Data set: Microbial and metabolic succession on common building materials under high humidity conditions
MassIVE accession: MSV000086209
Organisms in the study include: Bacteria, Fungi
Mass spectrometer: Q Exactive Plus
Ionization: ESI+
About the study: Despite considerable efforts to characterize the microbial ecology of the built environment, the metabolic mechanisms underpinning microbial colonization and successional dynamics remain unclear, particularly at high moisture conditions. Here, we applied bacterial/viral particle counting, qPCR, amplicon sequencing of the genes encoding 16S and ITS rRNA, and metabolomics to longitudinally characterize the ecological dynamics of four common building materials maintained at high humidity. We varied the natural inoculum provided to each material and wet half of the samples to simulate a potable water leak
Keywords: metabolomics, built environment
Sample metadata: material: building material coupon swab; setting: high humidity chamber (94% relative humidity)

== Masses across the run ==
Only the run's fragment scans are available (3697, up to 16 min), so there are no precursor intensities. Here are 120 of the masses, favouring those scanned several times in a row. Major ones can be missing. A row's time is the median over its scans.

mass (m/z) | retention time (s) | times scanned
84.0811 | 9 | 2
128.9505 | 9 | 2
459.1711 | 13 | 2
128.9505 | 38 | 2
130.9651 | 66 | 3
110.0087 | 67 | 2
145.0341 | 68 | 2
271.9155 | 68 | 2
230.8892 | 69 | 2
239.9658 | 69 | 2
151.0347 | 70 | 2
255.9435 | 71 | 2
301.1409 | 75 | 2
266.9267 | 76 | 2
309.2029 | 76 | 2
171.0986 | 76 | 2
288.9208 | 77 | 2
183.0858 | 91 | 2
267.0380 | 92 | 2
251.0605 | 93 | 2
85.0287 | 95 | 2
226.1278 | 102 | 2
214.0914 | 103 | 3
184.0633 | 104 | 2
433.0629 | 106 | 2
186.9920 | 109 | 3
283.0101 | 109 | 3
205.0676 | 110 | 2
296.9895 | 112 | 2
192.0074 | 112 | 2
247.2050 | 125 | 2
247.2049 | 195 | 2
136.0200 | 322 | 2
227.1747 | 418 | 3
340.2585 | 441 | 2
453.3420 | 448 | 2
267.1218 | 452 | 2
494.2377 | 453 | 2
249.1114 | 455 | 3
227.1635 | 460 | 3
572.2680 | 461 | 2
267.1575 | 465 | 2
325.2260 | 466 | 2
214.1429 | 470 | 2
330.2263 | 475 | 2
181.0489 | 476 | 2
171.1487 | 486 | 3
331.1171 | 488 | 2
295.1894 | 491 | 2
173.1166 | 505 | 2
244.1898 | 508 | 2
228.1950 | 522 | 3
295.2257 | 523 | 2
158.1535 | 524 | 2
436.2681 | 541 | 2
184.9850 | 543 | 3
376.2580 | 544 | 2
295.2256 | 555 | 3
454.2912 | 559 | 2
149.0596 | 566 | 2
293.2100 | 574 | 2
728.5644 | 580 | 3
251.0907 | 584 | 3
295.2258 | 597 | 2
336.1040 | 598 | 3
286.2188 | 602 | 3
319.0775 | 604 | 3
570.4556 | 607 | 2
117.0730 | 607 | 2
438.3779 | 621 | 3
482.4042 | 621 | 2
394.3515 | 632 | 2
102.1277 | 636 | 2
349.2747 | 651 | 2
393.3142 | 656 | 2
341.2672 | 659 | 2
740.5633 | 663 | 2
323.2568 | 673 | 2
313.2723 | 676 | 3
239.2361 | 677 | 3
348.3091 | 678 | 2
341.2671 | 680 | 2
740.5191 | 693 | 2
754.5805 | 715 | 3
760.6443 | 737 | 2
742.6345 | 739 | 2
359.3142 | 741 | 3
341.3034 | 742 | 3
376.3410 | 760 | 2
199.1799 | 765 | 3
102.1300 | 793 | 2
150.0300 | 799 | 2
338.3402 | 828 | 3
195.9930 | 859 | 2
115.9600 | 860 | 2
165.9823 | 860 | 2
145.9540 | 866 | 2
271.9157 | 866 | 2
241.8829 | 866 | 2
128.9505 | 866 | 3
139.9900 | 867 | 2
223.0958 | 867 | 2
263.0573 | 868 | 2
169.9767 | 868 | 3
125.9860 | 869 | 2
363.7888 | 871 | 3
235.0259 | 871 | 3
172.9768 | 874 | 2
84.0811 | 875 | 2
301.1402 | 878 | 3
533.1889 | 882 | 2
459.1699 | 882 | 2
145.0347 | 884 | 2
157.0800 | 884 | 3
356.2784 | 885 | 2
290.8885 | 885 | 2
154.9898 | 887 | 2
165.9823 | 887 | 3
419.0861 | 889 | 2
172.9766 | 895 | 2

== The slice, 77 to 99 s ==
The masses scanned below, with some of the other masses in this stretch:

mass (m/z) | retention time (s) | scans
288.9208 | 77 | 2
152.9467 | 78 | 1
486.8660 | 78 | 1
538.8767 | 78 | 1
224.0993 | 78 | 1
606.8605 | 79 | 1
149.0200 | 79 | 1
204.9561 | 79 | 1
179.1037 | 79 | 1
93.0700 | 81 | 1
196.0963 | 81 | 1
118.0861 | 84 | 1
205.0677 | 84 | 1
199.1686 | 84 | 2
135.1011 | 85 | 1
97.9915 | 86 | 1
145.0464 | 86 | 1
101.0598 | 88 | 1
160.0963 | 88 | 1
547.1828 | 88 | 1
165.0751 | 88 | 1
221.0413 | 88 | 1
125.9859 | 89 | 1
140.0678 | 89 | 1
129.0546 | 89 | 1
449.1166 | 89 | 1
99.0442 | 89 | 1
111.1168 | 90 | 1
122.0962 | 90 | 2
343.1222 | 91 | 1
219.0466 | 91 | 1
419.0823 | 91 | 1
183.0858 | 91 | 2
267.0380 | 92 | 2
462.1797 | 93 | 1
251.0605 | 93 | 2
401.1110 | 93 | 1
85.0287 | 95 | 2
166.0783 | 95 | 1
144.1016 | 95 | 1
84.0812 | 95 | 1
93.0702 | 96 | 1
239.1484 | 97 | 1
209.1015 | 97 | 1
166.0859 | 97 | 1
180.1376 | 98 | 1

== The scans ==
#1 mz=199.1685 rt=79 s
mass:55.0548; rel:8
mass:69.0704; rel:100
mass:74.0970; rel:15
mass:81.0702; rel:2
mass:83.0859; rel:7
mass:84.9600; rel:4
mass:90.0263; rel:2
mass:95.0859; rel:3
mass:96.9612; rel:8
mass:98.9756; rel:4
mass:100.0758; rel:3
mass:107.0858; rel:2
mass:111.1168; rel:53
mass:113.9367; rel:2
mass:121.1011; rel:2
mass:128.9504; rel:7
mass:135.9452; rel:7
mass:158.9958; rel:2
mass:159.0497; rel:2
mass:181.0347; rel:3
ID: Likely formula C12H22O2 ([M+H]+, ion C12H23O2+).
Annotated peaks:
  m/z 55.0548 C4H7+
  m/z 69.0704 C5H9+
  m/z 83.0859 C6H11+
  m/z 111.1168 C8H15+ (C4H8O2 lost)

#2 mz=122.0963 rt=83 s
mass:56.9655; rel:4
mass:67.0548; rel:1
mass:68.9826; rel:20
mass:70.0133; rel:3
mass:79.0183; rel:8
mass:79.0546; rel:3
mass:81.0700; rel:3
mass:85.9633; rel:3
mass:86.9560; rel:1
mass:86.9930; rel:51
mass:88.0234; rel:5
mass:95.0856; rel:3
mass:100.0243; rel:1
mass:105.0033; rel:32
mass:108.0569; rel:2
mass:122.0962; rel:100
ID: Tentative composition C8H12N+. A better scan would help confirm this. Some main peaks are unassigned, so the spectrum may be mixed.

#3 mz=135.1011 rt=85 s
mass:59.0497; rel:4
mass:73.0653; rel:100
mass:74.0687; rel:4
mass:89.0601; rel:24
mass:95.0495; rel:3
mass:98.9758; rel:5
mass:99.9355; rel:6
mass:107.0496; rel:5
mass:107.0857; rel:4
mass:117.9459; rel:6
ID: Likely 2-(2-Ethoxyethoxy)ethanol, CCOCCOCCO (C6H14O3, [M+H]+). Class: Organooxygen compounds.
Ranked candidates for C6H14O3 [M+H]+:
  79% 2-(2-Ethoxyethoxy)ethanol, CCOCCOCCO
  21% other
Annotated peaks:
  m/z 73.0653 C4H9O+ (*CCOCC)
  m/z 89.0601 C4H9O2+ (C2H6O lost)

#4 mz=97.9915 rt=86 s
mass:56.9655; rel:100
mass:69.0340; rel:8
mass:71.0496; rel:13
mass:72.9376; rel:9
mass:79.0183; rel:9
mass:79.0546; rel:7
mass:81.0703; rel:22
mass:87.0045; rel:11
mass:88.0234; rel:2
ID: Formula: undetermined. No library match.

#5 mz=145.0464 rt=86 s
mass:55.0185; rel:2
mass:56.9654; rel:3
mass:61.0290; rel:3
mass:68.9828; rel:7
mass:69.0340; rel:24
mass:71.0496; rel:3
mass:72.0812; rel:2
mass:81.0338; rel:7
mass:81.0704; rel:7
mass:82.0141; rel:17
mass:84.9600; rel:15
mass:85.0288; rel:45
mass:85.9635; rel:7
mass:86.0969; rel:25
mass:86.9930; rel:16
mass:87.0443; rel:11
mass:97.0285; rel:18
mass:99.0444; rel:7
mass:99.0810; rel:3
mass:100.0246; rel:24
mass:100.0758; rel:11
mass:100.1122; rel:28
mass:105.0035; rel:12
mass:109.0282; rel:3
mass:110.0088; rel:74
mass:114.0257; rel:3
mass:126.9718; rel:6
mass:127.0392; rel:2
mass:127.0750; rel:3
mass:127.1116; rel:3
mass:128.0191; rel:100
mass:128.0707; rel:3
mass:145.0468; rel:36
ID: Losses from the precursor: H2O + NH3 to 110.0088, CH3NO to 100.0246. Formula: undetermined. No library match.

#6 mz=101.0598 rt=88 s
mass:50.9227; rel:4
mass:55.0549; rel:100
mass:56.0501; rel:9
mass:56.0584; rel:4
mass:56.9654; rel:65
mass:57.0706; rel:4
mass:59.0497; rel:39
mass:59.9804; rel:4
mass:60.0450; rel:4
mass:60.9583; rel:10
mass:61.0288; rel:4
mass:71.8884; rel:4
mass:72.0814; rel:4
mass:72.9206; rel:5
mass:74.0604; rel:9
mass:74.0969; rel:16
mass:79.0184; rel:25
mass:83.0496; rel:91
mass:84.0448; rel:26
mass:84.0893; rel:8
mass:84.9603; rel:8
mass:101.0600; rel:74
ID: Likely formula C5H8O2 ([M+H]+, ion C5H9O2+). A better scan would help confirm this.
Ranked candidates for C5H8O2 [M+H]+:
  27% Acetylacetone, CC(=O)CC(C)=O
  3% Gamma-Valerolactone, CC1CCC(=O)O1
  3% 3,3-Dimethylacrylic acid, CC(C)=CC(=O)O
  3% Glutaraldehyde, O=CCCCC=O
  3% Tiglic acid, CC=C(C)C(=O)O
  61% other
Annotated peaks:
  m/z 55.0549 C4H7+ (CH2O2 lost)
  m/z 59.0497 C3H7O+ (C2H2O lost)
  m/z 83.0496 C5H7O+ (H2O lost)
  m/z 101.0600 C5H9O2+ precursor

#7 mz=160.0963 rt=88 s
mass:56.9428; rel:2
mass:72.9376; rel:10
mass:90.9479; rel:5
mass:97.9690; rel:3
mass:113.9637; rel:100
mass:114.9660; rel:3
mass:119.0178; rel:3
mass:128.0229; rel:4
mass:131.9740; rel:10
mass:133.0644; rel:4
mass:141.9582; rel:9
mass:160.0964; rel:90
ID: Tentative composition C7H14NO3+. Another ion of the same compound would help confirm this. Some main peaks are unassigned, so the spectrum may be mixed.

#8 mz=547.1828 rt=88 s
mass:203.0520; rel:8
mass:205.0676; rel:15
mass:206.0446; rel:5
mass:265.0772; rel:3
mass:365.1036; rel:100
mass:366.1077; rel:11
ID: Likely formula C18H36O17 ([M+Na]+, ion C18H36NaO17+). Another ion of the same compound would help confirm this.
Annotated peaks:
  m/z 203.0520 C6H12NaO6+
  m/z 205.0676 C6H14NaO6+
  m/z 365.1036 C12H22NaO11+

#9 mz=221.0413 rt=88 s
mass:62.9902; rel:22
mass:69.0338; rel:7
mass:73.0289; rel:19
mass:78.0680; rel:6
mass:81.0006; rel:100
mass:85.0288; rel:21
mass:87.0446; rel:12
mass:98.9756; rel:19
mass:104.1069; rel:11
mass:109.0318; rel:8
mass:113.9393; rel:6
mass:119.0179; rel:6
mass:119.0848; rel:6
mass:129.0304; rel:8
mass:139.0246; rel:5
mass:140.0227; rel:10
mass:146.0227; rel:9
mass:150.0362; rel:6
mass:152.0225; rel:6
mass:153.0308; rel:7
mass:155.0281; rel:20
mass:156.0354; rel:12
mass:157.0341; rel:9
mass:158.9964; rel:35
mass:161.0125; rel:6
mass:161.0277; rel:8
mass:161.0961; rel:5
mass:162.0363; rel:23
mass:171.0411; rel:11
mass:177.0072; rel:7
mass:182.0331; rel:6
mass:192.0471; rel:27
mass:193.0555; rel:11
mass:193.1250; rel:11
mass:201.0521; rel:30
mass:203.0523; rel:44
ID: Low-mass fragments fit 87.0446 C4H7O2+, 85.0288 C4H5O2+, 73.0289 C3H5O2+, 69.0338 C4H5O+. Formula: undetermined. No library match.

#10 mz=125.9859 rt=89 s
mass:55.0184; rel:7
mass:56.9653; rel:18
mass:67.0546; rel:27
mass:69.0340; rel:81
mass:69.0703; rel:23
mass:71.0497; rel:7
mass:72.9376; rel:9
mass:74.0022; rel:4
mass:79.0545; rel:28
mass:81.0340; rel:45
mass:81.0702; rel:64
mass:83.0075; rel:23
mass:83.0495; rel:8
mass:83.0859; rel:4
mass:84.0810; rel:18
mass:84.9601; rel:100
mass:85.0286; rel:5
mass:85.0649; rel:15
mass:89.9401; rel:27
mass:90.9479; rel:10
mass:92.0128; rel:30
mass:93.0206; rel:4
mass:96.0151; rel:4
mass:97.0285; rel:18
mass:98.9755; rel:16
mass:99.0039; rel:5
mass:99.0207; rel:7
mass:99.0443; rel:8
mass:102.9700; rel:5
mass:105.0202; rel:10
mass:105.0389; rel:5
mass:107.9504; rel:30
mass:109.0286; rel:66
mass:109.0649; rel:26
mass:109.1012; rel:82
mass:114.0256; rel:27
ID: Likely calcium adduct ion: CaC3H4NO2+. A better scan would help confirm this.

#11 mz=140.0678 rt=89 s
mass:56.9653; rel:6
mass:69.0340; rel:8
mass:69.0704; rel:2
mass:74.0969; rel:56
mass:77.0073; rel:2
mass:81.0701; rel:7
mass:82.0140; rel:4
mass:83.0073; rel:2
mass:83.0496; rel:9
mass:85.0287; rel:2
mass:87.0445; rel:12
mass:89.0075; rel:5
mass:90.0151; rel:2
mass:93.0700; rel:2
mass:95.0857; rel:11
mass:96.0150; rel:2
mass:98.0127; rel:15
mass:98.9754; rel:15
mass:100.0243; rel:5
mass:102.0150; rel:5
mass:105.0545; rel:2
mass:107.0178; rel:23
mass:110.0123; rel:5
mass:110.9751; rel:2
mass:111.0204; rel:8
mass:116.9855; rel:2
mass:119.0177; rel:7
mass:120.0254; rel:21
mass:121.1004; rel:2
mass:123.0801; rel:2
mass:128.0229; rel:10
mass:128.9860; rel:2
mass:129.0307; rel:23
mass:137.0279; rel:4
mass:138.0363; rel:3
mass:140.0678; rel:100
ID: Composition C5H11NNaO2+; not identified further. Another ion of the same compound would help confirm this. Some main peaks are unassigned, so the spectrum may be mixed.

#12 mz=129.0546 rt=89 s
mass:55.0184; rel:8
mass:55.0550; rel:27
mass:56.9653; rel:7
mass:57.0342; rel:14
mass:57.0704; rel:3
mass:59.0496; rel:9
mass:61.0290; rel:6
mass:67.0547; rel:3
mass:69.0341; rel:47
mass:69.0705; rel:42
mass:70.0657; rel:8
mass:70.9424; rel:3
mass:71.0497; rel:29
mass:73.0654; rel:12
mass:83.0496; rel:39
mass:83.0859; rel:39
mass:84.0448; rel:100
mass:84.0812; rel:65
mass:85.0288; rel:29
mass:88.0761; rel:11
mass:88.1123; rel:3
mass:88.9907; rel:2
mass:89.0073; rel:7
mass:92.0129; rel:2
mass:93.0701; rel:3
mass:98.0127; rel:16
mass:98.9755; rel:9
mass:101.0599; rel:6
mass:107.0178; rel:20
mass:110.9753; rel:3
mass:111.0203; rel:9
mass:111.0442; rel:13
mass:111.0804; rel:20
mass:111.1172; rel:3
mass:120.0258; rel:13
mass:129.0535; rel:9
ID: Losses from the precursor: CH5N to 98.0127, CH2O2 to 83.0496, C2H4O2 to 69.0341, C2H2O3 to 55.0550. Low-mass fragments fit 111.0442 C6H7O2+, 101.0599 C5H9O2+, 85.0288 C4H5O2+, 84.0448 C4H6NO+, 83.0496 C5H7O+, 73.0654 C4H9O+, 71.0497 C4H7O+, 69.0705 C5H9+, 69.0341 C4H5O+, 61.0290 C2H5O2+, 59.0496 C3H7O+, 57.0342 C3H5O+, 55.0550 C4H7+, 55.0184 C3H3O+. Formula: undetermined. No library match.

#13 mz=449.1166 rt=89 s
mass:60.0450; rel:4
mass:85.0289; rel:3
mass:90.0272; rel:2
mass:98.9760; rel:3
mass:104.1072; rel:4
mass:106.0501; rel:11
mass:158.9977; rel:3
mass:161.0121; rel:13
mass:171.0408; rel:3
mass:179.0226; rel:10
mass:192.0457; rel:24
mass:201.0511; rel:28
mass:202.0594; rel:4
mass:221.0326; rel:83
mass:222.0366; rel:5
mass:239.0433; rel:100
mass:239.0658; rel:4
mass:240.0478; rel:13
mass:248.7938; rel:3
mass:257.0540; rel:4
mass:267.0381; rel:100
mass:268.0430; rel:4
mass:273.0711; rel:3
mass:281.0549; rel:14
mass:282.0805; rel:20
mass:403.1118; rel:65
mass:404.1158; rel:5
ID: Losses from the precursor: CH2O2 to 403.1118. Low-mass fragments fit 106.0501 C3H8NO3+. Formula: undetermined. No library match.

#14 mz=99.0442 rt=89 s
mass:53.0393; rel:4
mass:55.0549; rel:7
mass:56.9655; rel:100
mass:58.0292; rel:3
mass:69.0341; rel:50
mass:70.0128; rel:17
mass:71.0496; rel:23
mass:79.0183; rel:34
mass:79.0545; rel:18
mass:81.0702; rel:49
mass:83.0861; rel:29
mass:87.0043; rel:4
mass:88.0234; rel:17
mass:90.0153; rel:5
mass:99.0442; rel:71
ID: Tentative composition C5H7O2+. Possibly formed in the source. Some main peaks are unassigned, so the spectrum may be mixed.

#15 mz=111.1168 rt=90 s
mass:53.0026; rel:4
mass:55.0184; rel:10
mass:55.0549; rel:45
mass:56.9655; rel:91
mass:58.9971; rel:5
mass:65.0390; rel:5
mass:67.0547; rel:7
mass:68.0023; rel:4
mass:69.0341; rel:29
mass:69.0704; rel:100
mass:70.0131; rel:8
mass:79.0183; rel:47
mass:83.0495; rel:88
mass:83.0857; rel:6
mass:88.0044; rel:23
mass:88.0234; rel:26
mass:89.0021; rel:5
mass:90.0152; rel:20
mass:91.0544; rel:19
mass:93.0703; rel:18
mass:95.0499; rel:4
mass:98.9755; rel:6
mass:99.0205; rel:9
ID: Tentative composition C8H15+. Some main peaks are unassigned, so the spectrum may be mixed.

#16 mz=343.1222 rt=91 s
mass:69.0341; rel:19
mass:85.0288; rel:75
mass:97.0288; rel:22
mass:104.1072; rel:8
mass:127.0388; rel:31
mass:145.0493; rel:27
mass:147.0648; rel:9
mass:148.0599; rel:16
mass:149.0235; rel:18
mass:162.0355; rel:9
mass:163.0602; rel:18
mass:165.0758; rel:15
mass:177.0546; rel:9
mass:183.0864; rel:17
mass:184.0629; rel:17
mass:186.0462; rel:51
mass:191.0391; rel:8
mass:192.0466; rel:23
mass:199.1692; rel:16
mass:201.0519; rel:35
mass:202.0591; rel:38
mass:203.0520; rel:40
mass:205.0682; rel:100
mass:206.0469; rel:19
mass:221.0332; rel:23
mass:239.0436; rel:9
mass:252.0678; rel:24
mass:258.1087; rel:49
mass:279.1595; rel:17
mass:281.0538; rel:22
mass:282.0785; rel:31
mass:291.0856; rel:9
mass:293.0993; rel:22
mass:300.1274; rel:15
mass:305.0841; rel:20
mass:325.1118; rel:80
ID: Tentative composition C12H23O11+. A better scan would help confirm this. Some main peaks are unassigned, so the spectrum may be mixed.

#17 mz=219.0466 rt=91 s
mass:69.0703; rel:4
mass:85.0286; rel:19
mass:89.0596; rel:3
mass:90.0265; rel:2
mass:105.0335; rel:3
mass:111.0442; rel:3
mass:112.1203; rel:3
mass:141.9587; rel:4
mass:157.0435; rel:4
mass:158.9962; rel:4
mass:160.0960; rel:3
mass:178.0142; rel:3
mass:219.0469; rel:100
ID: Tentative composition C6H12NaO7+. A better scan would help confirm this.
Ranked candidates for C6H12O7 [M+Na]+:
  4% 6-hydroperoxycyclohexane-1,2,3,4,5-pentol, OOC1C(O)C(O)C(O)C(O)C1O
  4% 6-(hydroperoxymethyl)oxane-2,3,4,5-tetrol, OOCC1OC(O)C(O)C(O)C1O
  3% 1-(dioxiran-3-yl)pentane-1,2,3,4,5-pentol, OCC(O)C(O)C(O)C(O)C1OO1
  3% 2-hydroperoxy-6-(hydroxymethyl)oxane-3,4,5-triol, OCC1OC(OO)C(O)C(O)C1O
  86% other
Annotated peaks:
  m/z 85.0286 C4H5O2+
  m/z 89.0596 C4H9O2+
  m/z 111.0442 C6H7O2+
  m/z 219.0469 C6H12NaO7+ precursor

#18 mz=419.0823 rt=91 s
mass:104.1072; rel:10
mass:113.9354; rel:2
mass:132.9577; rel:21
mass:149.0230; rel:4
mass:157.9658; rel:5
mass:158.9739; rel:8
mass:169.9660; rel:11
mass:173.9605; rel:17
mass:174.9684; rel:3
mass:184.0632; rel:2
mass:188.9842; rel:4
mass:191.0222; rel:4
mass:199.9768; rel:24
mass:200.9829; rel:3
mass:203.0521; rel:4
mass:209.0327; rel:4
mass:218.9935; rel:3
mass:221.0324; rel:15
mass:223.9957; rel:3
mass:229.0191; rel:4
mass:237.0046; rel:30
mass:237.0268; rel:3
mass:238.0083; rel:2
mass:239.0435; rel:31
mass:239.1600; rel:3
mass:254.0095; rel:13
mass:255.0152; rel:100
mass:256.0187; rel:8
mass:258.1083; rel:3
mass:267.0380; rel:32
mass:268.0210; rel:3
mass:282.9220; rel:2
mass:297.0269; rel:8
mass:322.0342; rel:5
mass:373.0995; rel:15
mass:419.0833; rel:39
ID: Low-mass fragments fit 104.1072 C5H14NO+. Candidate ion formulas, none certain: C18H19N4O4S2+ 0.17; C12H20N4NaO9S+ 0.16. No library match.

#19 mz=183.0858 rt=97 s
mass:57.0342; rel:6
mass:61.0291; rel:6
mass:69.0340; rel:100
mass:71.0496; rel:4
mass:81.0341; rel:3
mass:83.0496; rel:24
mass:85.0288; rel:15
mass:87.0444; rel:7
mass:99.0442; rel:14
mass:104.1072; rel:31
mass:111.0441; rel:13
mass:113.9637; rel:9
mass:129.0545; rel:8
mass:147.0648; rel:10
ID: C6H14O6, [M+H]+: Mannitol or an isomer (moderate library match). OCC(O)C(O)C(O)C(O)CO. Belongs to Organic oxygen compounds / Organooxygen compounds.
Annotated peaks:
  m/z 57.0342 C3H5O+
  m/z 61.0291 C2H5O2+
  m/z 69.0340 C4H5O+
  m/z 71.0496 C4H7O+
  m/z 81.0341 C5H5O+
  m/z 83.0496 C5H7O+
  m/z 85.0288 C4H5O2+
  m/z 87.0444 C4H7O2+
  m/z 99.0442 C5H7O2+
  m/z 111.0441 C6H7O2+
  m/z 129.0545 C6H9O3+ (3 H2O lost)
  m/z 147.0648 C6H11O4+ (2 H2O lost)

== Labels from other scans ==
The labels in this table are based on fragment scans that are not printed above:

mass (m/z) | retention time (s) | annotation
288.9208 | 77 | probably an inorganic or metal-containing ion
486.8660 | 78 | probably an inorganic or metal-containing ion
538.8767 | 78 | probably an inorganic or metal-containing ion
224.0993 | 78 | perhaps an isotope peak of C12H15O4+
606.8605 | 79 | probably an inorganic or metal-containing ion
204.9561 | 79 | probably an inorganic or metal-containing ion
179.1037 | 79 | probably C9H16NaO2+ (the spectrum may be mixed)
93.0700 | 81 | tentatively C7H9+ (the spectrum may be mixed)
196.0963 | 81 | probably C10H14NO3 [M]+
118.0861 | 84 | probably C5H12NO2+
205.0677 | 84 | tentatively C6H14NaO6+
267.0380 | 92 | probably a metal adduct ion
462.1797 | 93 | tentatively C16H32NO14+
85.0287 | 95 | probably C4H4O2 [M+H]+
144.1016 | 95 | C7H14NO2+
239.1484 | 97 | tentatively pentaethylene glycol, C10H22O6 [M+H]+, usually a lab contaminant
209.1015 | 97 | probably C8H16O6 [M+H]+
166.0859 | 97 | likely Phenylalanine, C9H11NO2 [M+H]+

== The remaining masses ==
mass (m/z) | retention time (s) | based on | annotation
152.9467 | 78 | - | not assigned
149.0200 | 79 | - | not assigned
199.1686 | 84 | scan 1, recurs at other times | probably C12H22O2 [M+H]+ (perhaps background, or a peak's tail)
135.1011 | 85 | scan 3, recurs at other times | likely 2-(2-Ethoxyethoxy)ethanol, C6H14O3 [M+H]+, usually a lab contaminant (perhaps background, or a peak's tail)
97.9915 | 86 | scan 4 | not assigned
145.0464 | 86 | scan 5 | not assigned
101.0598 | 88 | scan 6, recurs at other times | probably C5H8O2 [M+H]+ (perhaps background, or a peak's tail)
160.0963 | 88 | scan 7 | tentatively C7H14NO3+ (the spectrum may be mixed)
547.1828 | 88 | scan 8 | probably C18H36O17 [M+Na]+
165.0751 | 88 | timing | probably [M+H-H2O]+ of the molecule that gives 183.0858 (tentatively Mannitol or an isomer)
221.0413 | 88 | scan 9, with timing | probably [M+K]+ of the molecule that gives 183.0858 (tentatively Mannitol or an isomer)
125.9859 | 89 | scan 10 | probably a calcium adduct ion
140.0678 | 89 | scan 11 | probably C5H11NNaO2+ (the spectrum may be mixed)
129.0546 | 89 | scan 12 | not assigned
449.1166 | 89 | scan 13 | not assigned
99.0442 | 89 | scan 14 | tentatively C5H7O2+ (the spectrum may be mixed)
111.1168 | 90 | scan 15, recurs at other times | tentatively C8H15+ (the spectrum may be mixed) (perhaps background, or a peak's tail)
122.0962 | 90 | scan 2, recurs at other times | tentatively C8H12N+ (the spectrum may be mixed) (perhaps background, or a peak's tail)
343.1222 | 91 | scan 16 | tentatively C12H23O11+ (the spectrum may be mixed)
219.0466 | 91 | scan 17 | tentatively C6H12NaO7+
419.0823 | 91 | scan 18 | not assigned
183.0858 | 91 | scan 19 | tentatively Mannitol or an isomer, C6H14O6 [M+H]+
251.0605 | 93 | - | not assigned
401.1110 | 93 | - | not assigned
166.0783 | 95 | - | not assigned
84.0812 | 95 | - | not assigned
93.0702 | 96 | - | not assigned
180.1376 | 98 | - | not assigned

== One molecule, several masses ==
- At 91 s, 3 masses probably come from one molecule, tentatively Mannitol or an isomer (C6H14O6): 183.0858 [M+H]+, 221.0413 [M+K]+ and 165.0751 [M+H-H2O]+.